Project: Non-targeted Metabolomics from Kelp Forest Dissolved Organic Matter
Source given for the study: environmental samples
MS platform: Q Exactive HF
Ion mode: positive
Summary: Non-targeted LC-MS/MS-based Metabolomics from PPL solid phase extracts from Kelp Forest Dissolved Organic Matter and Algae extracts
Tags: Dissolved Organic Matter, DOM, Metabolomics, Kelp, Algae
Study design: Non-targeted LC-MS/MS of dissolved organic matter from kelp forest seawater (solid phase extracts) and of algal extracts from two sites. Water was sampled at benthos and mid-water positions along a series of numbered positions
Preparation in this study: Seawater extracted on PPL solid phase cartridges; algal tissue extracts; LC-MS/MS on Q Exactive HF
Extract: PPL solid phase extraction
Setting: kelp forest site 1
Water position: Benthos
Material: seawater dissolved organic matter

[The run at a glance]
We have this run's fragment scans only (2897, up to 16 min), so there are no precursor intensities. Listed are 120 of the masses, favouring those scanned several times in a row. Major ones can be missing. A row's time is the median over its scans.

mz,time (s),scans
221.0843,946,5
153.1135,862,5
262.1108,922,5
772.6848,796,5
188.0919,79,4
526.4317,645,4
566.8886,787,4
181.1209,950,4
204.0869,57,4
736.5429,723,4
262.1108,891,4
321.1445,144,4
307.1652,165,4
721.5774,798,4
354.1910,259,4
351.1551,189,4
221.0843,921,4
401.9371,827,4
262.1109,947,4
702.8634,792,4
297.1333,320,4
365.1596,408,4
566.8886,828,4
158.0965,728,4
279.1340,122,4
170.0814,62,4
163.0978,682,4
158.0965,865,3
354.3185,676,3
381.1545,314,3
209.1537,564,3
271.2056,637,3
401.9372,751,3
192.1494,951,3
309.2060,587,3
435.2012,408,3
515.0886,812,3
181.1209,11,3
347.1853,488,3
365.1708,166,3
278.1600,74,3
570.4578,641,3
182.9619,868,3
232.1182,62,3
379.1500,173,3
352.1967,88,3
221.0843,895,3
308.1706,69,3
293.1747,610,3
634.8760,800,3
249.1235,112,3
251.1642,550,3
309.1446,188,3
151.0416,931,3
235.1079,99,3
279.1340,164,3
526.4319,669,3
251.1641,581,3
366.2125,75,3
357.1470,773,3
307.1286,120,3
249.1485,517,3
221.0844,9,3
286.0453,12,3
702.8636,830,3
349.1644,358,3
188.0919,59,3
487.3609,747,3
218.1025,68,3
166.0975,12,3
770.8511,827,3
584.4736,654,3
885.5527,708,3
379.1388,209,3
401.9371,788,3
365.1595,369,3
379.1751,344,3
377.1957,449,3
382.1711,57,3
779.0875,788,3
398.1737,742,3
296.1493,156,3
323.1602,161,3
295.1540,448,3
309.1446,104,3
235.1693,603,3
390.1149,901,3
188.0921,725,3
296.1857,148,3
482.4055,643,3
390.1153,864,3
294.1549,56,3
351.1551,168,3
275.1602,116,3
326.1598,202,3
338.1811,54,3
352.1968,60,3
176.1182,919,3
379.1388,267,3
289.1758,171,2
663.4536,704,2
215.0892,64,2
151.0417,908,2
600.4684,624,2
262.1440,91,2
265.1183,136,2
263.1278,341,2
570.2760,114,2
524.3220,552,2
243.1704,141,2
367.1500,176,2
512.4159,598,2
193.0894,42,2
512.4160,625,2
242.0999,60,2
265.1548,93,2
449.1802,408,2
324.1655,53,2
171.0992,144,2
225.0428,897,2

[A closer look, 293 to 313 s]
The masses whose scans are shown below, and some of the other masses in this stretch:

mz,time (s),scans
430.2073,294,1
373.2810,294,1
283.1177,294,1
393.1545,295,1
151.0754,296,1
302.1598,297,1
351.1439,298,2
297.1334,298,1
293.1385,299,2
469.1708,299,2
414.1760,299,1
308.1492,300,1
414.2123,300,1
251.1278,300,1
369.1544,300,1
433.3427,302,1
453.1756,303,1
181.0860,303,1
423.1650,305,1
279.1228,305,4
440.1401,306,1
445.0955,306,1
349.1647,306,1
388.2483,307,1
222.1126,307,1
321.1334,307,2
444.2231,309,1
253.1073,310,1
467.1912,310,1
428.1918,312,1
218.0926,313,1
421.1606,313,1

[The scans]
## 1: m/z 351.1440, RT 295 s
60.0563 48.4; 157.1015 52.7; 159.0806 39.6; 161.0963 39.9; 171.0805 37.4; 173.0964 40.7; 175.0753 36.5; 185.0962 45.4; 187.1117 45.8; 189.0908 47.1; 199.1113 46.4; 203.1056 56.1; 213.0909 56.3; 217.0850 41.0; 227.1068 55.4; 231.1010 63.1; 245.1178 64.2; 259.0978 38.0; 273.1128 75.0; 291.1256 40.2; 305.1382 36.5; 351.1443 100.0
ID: C18H23O7+; most likely C18H22O7 as [M+H]+. No structure assigned.
Fragment ions: 157.1015 = C12H13+; 159.0806 = C11H11O+; 161.0963 = C11H13O+; 171.0805 = C12H11O+; 173.0964 = C12H13O+; 175.0753 = C11H11O2+; 185.0962 = C13H13O+; 187.1117 = C13H15O+; 189.0908 = C12H13O2+; 199.1113 = C14H15O+; 213.0909 = C14H13O2+; 227.1068 = C15H15O2+; 245.1178 = C15H17O3+; 259.0978 = C15H15O4+ loss of C3H8O3; 273.1128 = C16H17O4+ loss of C2H6O3; 305.1382 = C17H21O5+ loss of CH2O2; 351.1443 = C18H23O7+ (precursor)

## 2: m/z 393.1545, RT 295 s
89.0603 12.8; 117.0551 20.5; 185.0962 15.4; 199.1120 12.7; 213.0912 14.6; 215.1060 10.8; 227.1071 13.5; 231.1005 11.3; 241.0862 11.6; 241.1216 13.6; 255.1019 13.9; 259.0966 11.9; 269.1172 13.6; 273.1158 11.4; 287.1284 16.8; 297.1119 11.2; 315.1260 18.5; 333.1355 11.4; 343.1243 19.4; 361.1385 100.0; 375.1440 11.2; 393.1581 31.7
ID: Best ion formula, uncertain: C20H25O8+.

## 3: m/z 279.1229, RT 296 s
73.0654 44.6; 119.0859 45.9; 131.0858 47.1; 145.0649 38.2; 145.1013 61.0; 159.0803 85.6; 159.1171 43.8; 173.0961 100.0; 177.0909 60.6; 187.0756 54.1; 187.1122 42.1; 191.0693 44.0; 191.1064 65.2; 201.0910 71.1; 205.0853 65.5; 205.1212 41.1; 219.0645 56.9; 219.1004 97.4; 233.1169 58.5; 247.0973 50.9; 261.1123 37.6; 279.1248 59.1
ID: Composition C15H19O5+; not identified further.
Fragment ions: 73.0654 = C4H9O+; 119.0859 = C9H11+; 131.0858 = C10H11+; 145.0649 = C10H9O+; 145.1013 = C11H13+; 159.0803 = C11H11O+; 159.1171 = C12H15+; 173.0961 = C12H13O+; 177.0909 = C11H13O2+; 187.0756 = C12H11O2+ loss of C3H8O3; 187.1122 = C13H15O+ loss of C2H4O4; 191.1064 = C12H15O2+ loss of C3H4O3; 201.0910 = C13H13O2+ loss of C2H6O3; 233.1169 = C14H17O3+ loss of CH2O2; 247.0973 = C14H15O4+ loss of CH4O; 261.1123 = C15H17O4+ loss of H2O; 279.1248 = C15H19O5+ (precursor)

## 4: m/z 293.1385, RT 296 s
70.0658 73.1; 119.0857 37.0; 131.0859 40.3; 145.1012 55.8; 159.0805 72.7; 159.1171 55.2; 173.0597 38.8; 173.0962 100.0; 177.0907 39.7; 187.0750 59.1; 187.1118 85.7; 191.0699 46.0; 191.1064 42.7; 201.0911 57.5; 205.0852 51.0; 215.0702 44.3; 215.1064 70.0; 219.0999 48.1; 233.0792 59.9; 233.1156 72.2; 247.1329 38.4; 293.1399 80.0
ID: Precursor loses CH2O2 to 247.1329, C6H10O5 to 131.0859. Fragments with one fitting formula: 159.1171 C12H15+, 159.0805 C11H11O+, 145.1012 C11H13+, 131.0859 C10H11+, 119.0857 C9H11+.

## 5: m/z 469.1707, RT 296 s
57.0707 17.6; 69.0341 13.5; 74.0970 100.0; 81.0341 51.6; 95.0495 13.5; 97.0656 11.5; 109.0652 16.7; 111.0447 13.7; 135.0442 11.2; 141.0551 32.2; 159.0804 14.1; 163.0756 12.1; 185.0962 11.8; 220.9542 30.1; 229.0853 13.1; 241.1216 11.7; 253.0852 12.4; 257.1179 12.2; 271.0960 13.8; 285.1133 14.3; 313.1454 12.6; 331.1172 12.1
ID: Best ion formula, uncertain: C22H29O11+.
Fragment ions: 57.0707 = C4H9+; 69.0341 = C4H5O+; 81.0341 = C5H5O+; 95.0495 = C6H7O+; 97.0656 = C6H9O+; 109.0652 = C7H9O+; 111.0447 = C6H7O2+; 135.0442 = C8H7O2+; 141.0551 = C7H9O3+; 159.0804 = C11H11O+; 163.0756 = C10H11O2+; 185.0962 = C13H13O+; 257.1179 = C16H17O3+; 285.1133 = C17H17O4+

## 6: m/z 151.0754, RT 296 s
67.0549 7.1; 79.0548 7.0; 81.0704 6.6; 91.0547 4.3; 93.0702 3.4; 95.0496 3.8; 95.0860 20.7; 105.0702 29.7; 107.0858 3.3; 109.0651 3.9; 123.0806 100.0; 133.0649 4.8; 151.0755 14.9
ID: Composition C9H11O2+; not identified further.
Fragment ions: 67.0549 = C5H7+ loss of C4H4O2; 79.0548 = C6H7+ loss of C3H4O2; 81.0704 = C6H9+ loss of C3H2O2; 91.0547 = C7H7+ loss of C2H4O2; 95.0860 = C7H11+ loss of C2O2; 105.0702 = C8H9+ loss of CH2O2; 123.0806 = C8H11O+ loss of CO; 133.0649 = C9H9O+ loss of H2O; 151.0755 = C9H11O2+ (precursor)

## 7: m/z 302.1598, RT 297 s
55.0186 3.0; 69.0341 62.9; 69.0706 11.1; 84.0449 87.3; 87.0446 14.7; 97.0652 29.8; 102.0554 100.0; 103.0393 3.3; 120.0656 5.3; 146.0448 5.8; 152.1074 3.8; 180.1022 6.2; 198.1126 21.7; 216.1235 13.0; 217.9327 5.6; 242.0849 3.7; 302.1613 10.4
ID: C14H24NO6+; most likely C14H23NO6 as [M+H]+. No structure assigned.
Fragment ions: 69.0341 = C4H5O+; 69.0706 = C5H9+; 84.0449 = C4H6NO+; 87.0446 = C4H7O2+; 97.0652 = C6H9O+; 102.0554 = C4H8NO2+; 120.0656 = C4H10NO3+; 146.0448 = C5H8NO4+; 180.1022 = C10H14NO2+; 198.1126 = C10H16NO3+; 216.1235 = C10H18NO4+ loss of C4H6O2; 302.1613 = C14H24NO6+ (precursor)

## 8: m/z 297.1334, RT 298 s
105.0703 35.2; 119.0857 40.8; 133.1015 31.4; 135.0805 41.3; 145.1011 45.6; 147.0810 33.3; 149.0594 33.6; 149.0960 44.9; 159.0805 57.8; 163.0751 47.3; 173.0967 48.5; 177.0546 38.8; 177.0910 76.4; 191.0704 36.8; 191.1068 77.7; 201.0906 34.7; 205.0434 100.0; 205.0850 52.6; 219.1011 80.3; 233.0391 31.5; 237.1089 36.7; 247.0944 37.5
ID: C15H21O6+; most likely C15H20O6 as [M+H]+. No structure assigned.
Fragment ions: 105.0703 = C8H9+; 119.0857 = C9H11+; 133.1015 = C10H13+; 135.0805 = C9H11O+; 145.1011 = C11H13+; 147.0810 = C10H11O+; 149.0594 = C9H9O2+; 149.0960 = C10H13O+; 159.0805 = C11H11O+; 163.0751 = C10H11O2+; 173.0967 = C12H13O+; 177.0546 = C10H9O3+; 177.0910 = C11H13O2+; 191.0704 = C11H11O3+; 191.1068 = C12H15O2+; 201.0906 = C13H13O2+; 219.1011 = C13H15O3+ loss of C2H6O3

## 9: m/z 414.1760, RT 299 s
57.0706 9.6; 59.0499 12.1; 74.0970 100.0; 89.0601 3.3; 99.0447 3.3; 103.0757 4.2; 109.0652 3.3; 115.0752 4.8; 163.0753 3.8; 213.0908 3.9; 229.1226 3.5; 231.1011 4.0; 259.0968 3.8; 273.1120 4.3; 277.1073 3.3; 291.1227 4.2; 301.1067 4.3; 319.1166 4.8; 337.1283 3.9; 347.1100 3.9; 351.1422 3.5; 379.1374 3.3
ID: Best ion formula, uncertain: C19H28NO9+.
Structure candidates, most likely first: Hirsutolide, CC(=O)OCC1=C2C(=CC3(C)CCC(O)(O3)C(C)(O)CC2OC(C)=O)OC1=O as [M+NH4]+: 0.20; CCN(CC)Cc1c(O)c(OC)c(O)c2c1C(=O)OC1C2OC(CO)C(O)C1O as [M+H]+: 0.15; none of these: 0.65
Fragment ions: 57.0706 = C4H9+; 59.0499 = C3H7O+; 74.0970 = C4H12N+; 103.0757 = C5H11O2+; 115.0752 = C6H11O2+; 273.1120 = C16H17O4+; 291.1227 = C16H19O5+; 301.1067 = C17H17O5+

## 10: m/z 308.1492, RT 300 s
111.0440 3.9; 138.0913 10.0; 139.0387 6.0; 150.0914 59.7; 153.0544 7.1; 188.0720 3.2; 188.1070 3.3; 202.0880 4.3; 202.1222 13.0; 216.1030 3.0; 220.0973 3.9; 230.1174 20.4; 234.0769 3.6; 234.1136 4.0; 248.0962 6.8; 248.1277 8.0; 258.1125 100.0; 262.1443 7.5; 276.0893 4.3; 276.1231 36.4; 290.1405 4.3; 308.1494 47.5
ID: C16H22NO5+; most likely C16H21NO5 as [M+H]+. No structure assigned.
Fragment ions: 138.0913 = C8H12NO+; 139.0387 = C7H7O3+; 150.0914 = C9H12NO+; 153.0544 = C8H9O3+; 202.1222 = C13H16NO+; 230.1174 = C14H16NO2+ loss of C2H6O3; 234.1136 = C13H16NO3+ loss of C3H6O2; 248.1277 = C14H18NO3+ loss of C2H4O2; 258.1125 = C15H16NO3+; 262.1443 = C15H20NO3+ loss of CH2O2; 276.1231 = C15H18NO4+ loss of CH4O; 308.1494 = C16H22NO5+ (precursor)

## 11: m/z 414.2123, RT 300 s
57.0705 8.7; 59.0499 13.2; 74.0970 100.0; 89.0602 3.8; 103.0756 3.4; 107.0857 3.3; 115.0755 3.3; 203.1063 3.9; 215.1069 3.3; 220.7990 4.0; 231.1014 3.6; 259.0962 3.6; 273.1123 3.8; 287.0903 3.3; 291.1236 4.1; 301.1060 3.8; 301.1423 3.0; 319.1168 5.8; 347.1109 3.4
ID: C20H32NO8+; most likely C20H31NO8 as [M+H]+. No structure assigned.
Fragment ions: 57.0705 = C4H9+; 59.0499 = C3H7O+; 74.0970 = C4H12N+

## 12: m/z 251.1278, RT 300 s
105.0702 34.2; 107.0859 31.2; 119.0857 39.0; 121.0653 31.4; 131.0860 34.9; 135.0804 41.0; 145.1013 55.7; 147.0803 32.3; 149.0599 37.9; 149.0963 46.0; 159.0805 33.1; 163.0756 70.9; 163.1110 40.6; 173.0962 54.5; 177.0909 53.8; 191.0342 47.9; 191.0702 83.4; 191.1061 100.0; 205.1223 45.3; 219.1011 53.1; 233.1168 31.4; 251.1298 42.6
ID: C14H19O4+; most likely C14H18O4 as [M+H]+. No structure assigned.
Fragment ions: 105.0702 = C8H9+; 107.0859 = C8H11+; 119.0857 = C9H11+; 121.0653 = C8H9O+; 131.0860 = C10H11+; 135.0804 = C9H11O+; 145.1013 = C11H13+; 147.0803 = C10H11O+; 149.0599 = C9H9O2+; 149.0963 = C10H13O+; 159.0805 = C11H11O+ loss of C3H8O3; 163.0756 = C10H11O2+ loss of C4H8O2; 173.0962 = C12H13O+ loss of C2H6O3; 177.0909 = C11H13O2+ loss of C3H6O2; 191.0702 = C11H11O3+ loss of C3H8O; 191.1061 = C12H15O2+ loss of C2H4O2; 205.1223 = C13H17O2+ loss of CH2O2; 219.1011 = C13H15O3+ loss of CH4O; 233.1168 = C14H17O3+ loss of H2O; 251.1298 = C14H19O4+ (precursor)

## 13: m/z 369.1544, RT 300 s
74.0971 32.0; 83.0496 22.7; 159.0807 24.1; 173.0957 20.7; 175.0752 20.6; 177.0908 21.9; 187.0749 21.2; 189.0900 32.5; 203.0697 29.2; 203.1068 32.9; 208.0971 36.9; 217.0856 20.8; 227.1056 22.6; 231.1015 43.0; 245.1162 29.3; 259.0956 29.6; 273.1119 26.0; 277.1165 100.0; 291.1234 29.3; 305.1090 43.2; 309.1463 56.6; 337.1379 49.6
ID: C18H25O8+; most likely C18H24O8 as [M+H]+. No structure assigned.
Fragment ions: 83.0496 = C5H7O+; 159.0807 = C11H11O+; 173.0957 = C12H13O+; 175.0752 = C11H11O2+; 177.0908 = C11H13O2+; 187.0749 = C12H11O2+; 203.0697 = C12H11O3+; 203.1068 = C13H15O2+; 217.0856 = C13H13O3+; 231.1015 = C14H15O3+; 273.1119 = C16H17O4+; 291.1234 = C16H19O5+ loss of C2H6O3

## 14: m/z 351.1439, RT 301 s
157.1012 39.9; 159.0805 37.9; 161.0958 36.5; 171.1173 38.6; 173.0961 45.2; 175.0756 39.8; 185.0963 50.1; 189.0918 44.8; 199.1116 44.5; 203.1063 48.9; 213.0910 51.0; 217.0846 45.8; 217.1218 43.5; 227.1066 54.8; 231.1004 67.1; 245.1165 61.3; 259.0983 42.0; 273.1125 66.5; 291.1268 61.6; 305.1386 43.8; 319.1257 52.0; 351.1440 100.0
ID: C18H23O7+; most likely C18H22O7 as [M+H]+. No structure assigned.
Fragment ions: 157.1012 = C12H13+; 159.0805 = C11H11O+; 161.0958 = C11H13O+; 171.1173 = C13H15+; 173.0961 = C12H13O+; 175.0756 = C11H11O2+; 185.0963 = C13H13O+; 189.0918 = C12H13O2+; 199.1116 = C14H15O+; 203.1063 = C13H15O2+; 213.0910 = C14H13O2+; 217.1218 = C14H17O2+; 227.1066 = C15H15O2+; 273.1125 = C16H17O4+ loss of C2H6O3; 305.1386 = C17H21O5+ loss of CH2O2; 351.1440 = C18H23O7+ (precursor)

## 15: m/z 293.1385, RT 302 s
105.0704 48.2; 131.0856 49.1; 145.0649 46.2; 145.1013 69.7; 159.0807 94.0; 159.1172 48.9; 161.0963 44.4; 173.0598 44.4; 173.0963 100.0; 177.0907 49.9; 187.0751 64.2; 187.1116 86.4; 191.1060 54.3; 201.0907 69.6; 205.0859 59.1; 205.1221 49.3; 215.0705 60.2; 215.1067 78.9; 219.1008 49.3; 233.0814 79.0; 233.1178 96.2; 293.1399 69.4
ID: Composition C16H21O5+; not identified further.
Fragment ions: 105.0704 = C8H9+; 131.0856 = C10H11+; 145.0649 = C10H9O+; 145.1013 = C11H13+; 159.0807 = C11H11O+; 159.1172 = C12H15+; 161.0963 = C11H13O+; 173.0598 = C11H9O2+; 173.0963 = C12H13O+; 177.0907 = C11H13O2+; 187.0751 = C12H11O2+; 187.1116 = C13H15O+; 201.0907 = C13H13O2+ loss of C3H8O3; 205.0859 = C12H13O3+ loss of C4H8O2; 205.1221 = C13H17O2+ loss of C3H4O3; 215.0705 = C13H11O3+; 215.1067 = C14H15O2+ loss of C2H6O3; 233.0814 = C13H13O4+ loss of C3H8O; 233.1178 = C14H17O3+ loss of C2H4O2; 293.1399 = C16H21O5+ (precursor)

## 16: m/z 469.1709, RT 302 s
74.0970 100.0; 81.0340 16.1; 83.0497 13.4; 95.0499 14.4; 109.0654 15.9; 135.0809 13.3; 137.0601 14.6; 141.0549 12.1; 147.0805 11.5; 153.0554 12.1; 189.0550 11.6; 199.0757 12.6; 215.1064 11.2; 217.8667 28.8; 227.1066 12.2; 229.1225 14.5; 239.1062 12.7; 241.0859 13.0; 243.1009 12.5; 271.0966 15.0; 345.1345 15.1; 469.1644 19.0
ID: Fragments with one fitting formula: 153.0554 C8H9O3+, 141.0549 C7H9O3+, 137.0601 C8H9O2+, 135.0809 C9H11O+, 109.0654 C7H9O+, 83.0497 C5H7O+, 81.0340 C5H5O+, 74.0970 C4H12N+.

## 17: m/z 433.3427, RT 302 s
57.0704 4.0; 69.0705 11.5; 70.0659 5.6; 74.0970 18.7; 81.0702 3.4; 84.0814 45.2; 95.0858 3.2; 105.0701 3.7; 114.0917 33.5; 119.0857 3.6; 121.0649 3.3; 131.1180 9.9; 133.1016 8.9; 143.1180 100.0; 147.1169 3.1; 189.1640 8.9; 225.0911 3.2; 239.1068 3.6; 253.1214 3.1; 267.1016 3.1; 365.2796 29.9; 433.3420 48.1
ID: Composition C26H45N2O3+; not identified further.
Fragment ions: 57.0704 = C4H9+; 69.0705 = C5H9+; 70.0659 = C4H8N+; 74.0970 = C4H12N+; 84.0814 = C5H10N+; 114.0917 = C6H12NO+; 131.1180 = C6H15N2O+; 133.1016 = C10H13+; 143.1180 = C7H15N2O+; 189.1640 = C14H21+; 365.2796 = C21H37N2O3+ loss of C5H8; 433.3420 = C26H45N2O3+ (precursor)

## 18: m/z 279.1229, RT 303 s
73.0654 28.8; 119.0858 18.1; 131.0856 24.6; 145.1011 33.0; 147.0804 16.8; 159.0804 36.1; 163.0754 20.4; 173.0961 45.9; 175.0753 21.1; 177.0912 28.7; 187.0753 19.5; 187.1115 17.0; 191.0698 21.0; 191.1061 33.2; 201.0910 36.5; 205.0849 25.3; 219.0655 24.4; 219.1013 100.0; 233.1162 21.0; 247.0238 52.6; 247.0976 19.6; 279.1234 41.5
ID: Composition C15H19O5+; not identified further.
Fragment ions: 73.0654 = C4H9O+; 119.0858 = C9H11+; 131.0856 = C10H11+; 145.1011 = C11H13+; 147.0804 = C10H11O+; 159.0804 = C11H11O+; 163.0754 = C10H11O2+; 173.0961 = C12H13O+; 175.0753 = C11H11O2+; 177.0912 = C11H13O2+; 187.0753 = C12H11O2+ loss of C3H8O3; 187.1115 = C13H15O+ loss of C2H4O4; 191.0698 = C11H11O3+ loss of C4H8O2; 191.1061 = C12H15O2+ loss of C3H4O3; 201.0910 = C13H13O2+ loss of C2H6O3; 219.0655 = C12H11O4+ loss of C3H8O; 219.1013 = C13H15O3+ loss of C2H4O2; 247.0976 = C14H15O4+ loss of CH4O; 279.1234 = C15H19O5+ (precursor)

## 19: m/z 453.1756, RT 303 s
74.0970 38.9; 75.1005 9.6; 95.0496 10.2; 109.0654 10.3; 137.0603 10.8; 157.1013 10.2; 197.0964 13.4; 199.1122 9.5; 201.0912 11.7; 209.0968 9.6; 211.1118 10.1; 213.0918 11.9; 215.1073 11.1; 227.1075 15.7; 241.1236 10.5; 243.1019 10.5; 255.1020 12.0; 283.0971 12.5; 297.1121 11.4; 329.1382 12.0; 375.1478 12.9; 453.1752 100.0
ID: Best ion formula, uncertain: C22H29O10+.
Fragment ions: 95.0496 = C6H7O+; 109.0654 = C7H9O+; 137.0603 = C8H9O2+; 157.1013 = C12H13+; 197.0964 = C14H13O+; 199.1122 = C14H15O+; 201.0912 = C13H13O2+; 209.0968 = C15H13O+; 211.1118 = C15H15O+; 213.0918 = C14H13O2+; 215.1073 = C14H15O2+; 227.1075 = C15H15O2+; 241.1236 = C16H17O2+; 243.1019 = C15H15O3+; 255.1020 = C16H15O3+; 329.1382 = C19H21O5+; 453.1752 = C22H29O10+ (precursor)

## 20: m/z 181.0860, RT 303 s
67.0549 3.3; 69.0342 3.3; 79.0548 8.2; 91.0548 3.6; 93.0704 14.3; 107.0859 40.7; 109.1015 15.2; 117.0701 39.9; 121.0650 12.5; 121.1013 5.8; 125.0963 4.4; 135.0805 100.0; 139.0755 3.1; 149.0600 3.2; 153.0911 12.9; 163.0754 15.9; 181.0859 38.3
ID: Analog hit: Terrein | CCCC1CC(=O)C(=O)C1=O | [M+H]+ | delta +26.0157 | +C2H2. So [M+H]+ of C10H12O3. The formula is firmer than the structure.
Fragment ions: 67.0549 = C5H7+; 69.0342 = C4H5O+; 79.0548 = C6H7+; 91.0548 = C7H7+ loss of C3H6O3; 93.0704 = C7H9+ loss of C3H4O3; 107.0859 = C8H11+ loss of C2H2O3; 117.0701 = C9H9+ loss of CH2O2 + H2O; 121.0650 = C8H9O+ loss of C2H4O2; 135.0805 = C9H11O+ loss of CH2O2; 153.0911 = C9H13O2+ loss of CO; 163.0754 = C10H11O2+ loss of H2O; 181.0859 = C10H13O3+ (precursor)

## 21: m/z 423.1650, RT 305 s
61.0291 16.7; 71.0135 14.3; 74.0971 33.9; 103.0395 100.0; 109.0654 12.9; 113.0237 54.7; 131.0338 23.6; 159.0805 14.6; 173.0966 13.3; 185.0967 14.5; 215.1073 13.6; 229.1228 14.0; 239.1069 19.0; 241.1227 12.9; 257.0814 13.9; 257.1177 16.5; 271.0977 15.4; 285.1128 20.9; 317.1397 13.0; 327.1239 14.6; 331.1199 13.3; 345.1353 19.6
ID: C21H27O9+; most likely C21H26O9 as [M+H]+. No structure assigned.
Fragment ions: 61.0291 = C2H5O2+; 71.0135 = C3H3O2+; 103.0395 = C4H7O3+; 109.0654 = C7H9O+; 113.0237 = C5H5O3+; 131.0338 = C5H7O4+; 159.0805 = C11H11O+; 173.0966 = C12H13O+; 185.0967 = C13H13O+; 215.1073 = C14H15O2+; 229.1228 = C15H17O2+; 239.1069 = C16H15O2+; 241.1227 = C16H17O2+; 257.0814 = C15H13O4+; 257.1177 = C16H17O3+; 271.0977 = C16H15O4+; 285.1128 = C17H17O4+; 317.1397 = C18H21O5+; 327.1239 = C19H19O5+

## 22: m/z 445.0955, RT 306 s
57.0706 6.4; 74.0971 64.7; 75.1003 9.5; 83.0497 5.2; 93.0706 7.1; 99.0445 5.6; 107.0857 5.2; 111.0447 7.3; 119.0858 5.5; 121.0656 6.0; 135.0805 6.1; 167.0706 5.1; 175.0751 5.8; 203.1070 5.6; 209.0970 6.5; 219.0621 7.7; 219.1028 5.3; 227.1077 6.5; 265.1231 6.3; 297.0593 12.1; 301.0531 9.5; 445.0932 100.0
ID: Fragments with one fitting formula: 167.0706 C9H11O3+, 135.0805 C9H11O+, 119.0858 C9H11+, 111.0447 C6H7O2+, 107.0857 C8H11+, 99.0445 C5H7O2+, 83.0497 C5H7O+.

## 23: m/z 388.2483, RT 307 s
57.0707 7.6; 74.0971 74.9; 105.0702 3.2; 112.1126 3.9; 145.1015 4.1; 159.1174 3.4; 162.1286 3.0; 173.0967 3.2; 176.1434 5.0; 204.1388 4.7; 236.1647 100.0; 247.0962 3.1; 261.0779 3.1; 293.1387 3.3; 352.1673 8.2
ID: Best ion formula, uncertain: C23H34NO4+.
Structure candidates, most likely first: Nestoron, C=C1CC2C3CCC4=CC(=O)CCC4C3CCC2(C)C1(OC(C)=O)C(C)=O as [M+NH4]+: 0.24; Chejuenolide A, CC(=O)NC1C=C(C)C=CC(O)CC=C(C)C=CC(O)CC=C(C)C(=O)C1C as [M+H]+: 0.03; none of these: 0.73
Fragment ions: 57.0707 = C4H9+; 74.0971 = C4H12N+; 145.1015 = C11H13+; 176.1434 = C12H18N+; 204.1388 = C13H18NO+; 236.1647 = C14H22NO2+

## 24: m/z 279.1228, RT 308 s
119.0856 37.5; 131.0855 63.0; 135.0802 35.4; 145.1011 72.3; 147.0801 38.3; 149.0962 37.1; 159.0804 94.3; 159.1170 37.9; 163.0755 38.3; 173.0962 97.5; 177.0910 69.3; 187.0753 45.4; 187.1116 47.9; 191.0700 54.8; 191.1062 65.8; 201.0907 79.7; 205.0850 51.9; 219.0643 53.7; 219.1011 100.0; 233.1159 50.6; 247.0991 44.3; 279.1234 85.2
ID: Composition C15H19O5+; not identified further.
Fragment ions: 119.0856 = C9H11+; 131.0855 = C10H11+; 135.0802 = C9H11O+; 145.1011 = C11H13+; 147.0801 = C10H11O+; 149.0962 = C10H13O+; 159.0804 = C11H11O+; 159.1170 = C12H15+; 163.0755 = C10H11O2+; 173.0962 = C12H13O+; 177.0910 = C11H13O2+; 187.0753 = C12H11O2+ loss of C3H8O3; 187.1116 = C13H15O+ loss of C2H4O4; 191.0700 = C11H11O3+ loss of C4H8O2; 191.1062 = C12H15O2+ loss of C3H4O3; 201.0907 = C13H13O2+ loss of C2H6O3; 219.1011 = C13H15O3+ loss of C2H4O2; 279.1234 = C15H19O5+ (precursor)

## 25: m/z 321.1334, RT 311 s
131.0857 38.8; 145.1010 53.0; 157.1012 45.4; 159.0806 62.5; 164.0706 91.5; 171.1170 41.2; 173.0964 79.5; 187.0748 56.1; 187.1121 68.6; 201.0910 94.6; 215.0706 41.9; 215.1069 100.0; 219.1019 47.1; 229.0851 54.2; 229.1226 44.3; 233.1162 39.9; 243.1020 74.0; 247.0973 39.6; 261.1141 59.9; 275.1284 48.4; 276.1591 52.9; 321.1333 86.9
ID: Composition C17H21O6+; not identified further.
Fragment ions: 131.0857 = C10H11+; 145.1010 = C11H13+; 157.1012 = C12H13+; 159.0806 = C11H11O+; 171.1170 = C13H15+; 173.0964 = C12H13O+; 187.0748 = C12H11O2+; 187.1121 = C13H15O+; 201.0910 = C13H13O2+; 215.0706 = C13H11O3+; 215.1069 = C14H15O2+; 219.1019 = C13H15O3+; 229.1226 = C15H17O2+ loss of C2H4O4; 243.1020 = C15H15O3+ loss of C2H6O3; 247.0973 = C14H15O4+ loss of C3H6O2; 275.1284 = C16H19O4+ loss of CH2O2; 321.1333 = C17H21O6+ (precursor)

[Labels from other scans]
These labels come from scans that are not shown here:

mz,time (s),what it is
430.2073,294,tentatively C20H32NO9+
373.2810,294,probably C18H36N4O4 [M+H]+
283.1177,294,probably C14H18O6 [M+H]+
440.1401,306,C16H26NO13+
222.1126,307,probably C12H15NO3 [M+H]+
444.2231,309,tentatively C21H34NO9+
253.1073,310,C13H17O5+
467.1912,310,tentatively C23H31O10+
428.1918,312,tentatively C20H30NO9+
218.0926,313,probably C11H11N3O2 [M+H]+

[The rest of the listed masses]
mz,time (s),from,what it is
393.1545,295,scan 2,tentatively C20H25O8+
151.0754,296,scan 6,C9H11O2+
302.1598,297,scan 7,probably C14H23NO6 [M+H]+
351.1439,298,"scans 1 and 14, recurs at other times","probably C18H22O7 [M+H]+ (perhaps background, or a peak's tail)"
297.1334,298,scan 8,probably C15H20O6 [M+H]+
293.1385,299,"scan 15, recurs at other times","C16H21O5+ (perhaps background, or a peak's tail)"
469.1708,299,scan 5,tentatively C22H29O11+
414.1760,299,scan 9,tentatively C19H28NO9+
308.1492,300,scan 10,probably C16H21NO5 [M+H]+
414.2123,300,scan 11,probably C20H31NO8 [M+H]+
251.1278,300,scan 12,probably C14H18O4 [M+H]+
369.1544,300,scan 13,probably C18H24O8 [M+H]+
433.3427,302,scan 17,C26H45N2O3+
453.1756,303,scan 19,tentatively C22H29O10+
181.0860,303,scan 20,probably C10H12O3 [M+H]+
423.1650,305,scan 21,probably C21H26O9 [M+H]+
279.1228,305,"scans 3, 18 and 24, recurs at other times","C15H19O5+ (perhaps background, or a peak's tail)"
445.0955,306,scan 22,unassigned
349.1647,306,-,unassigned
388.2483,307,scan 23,tentatively C23H34NO4+
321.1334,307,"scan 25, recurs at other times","C17H21O6+ (perhaps background, or a peak's tail)"
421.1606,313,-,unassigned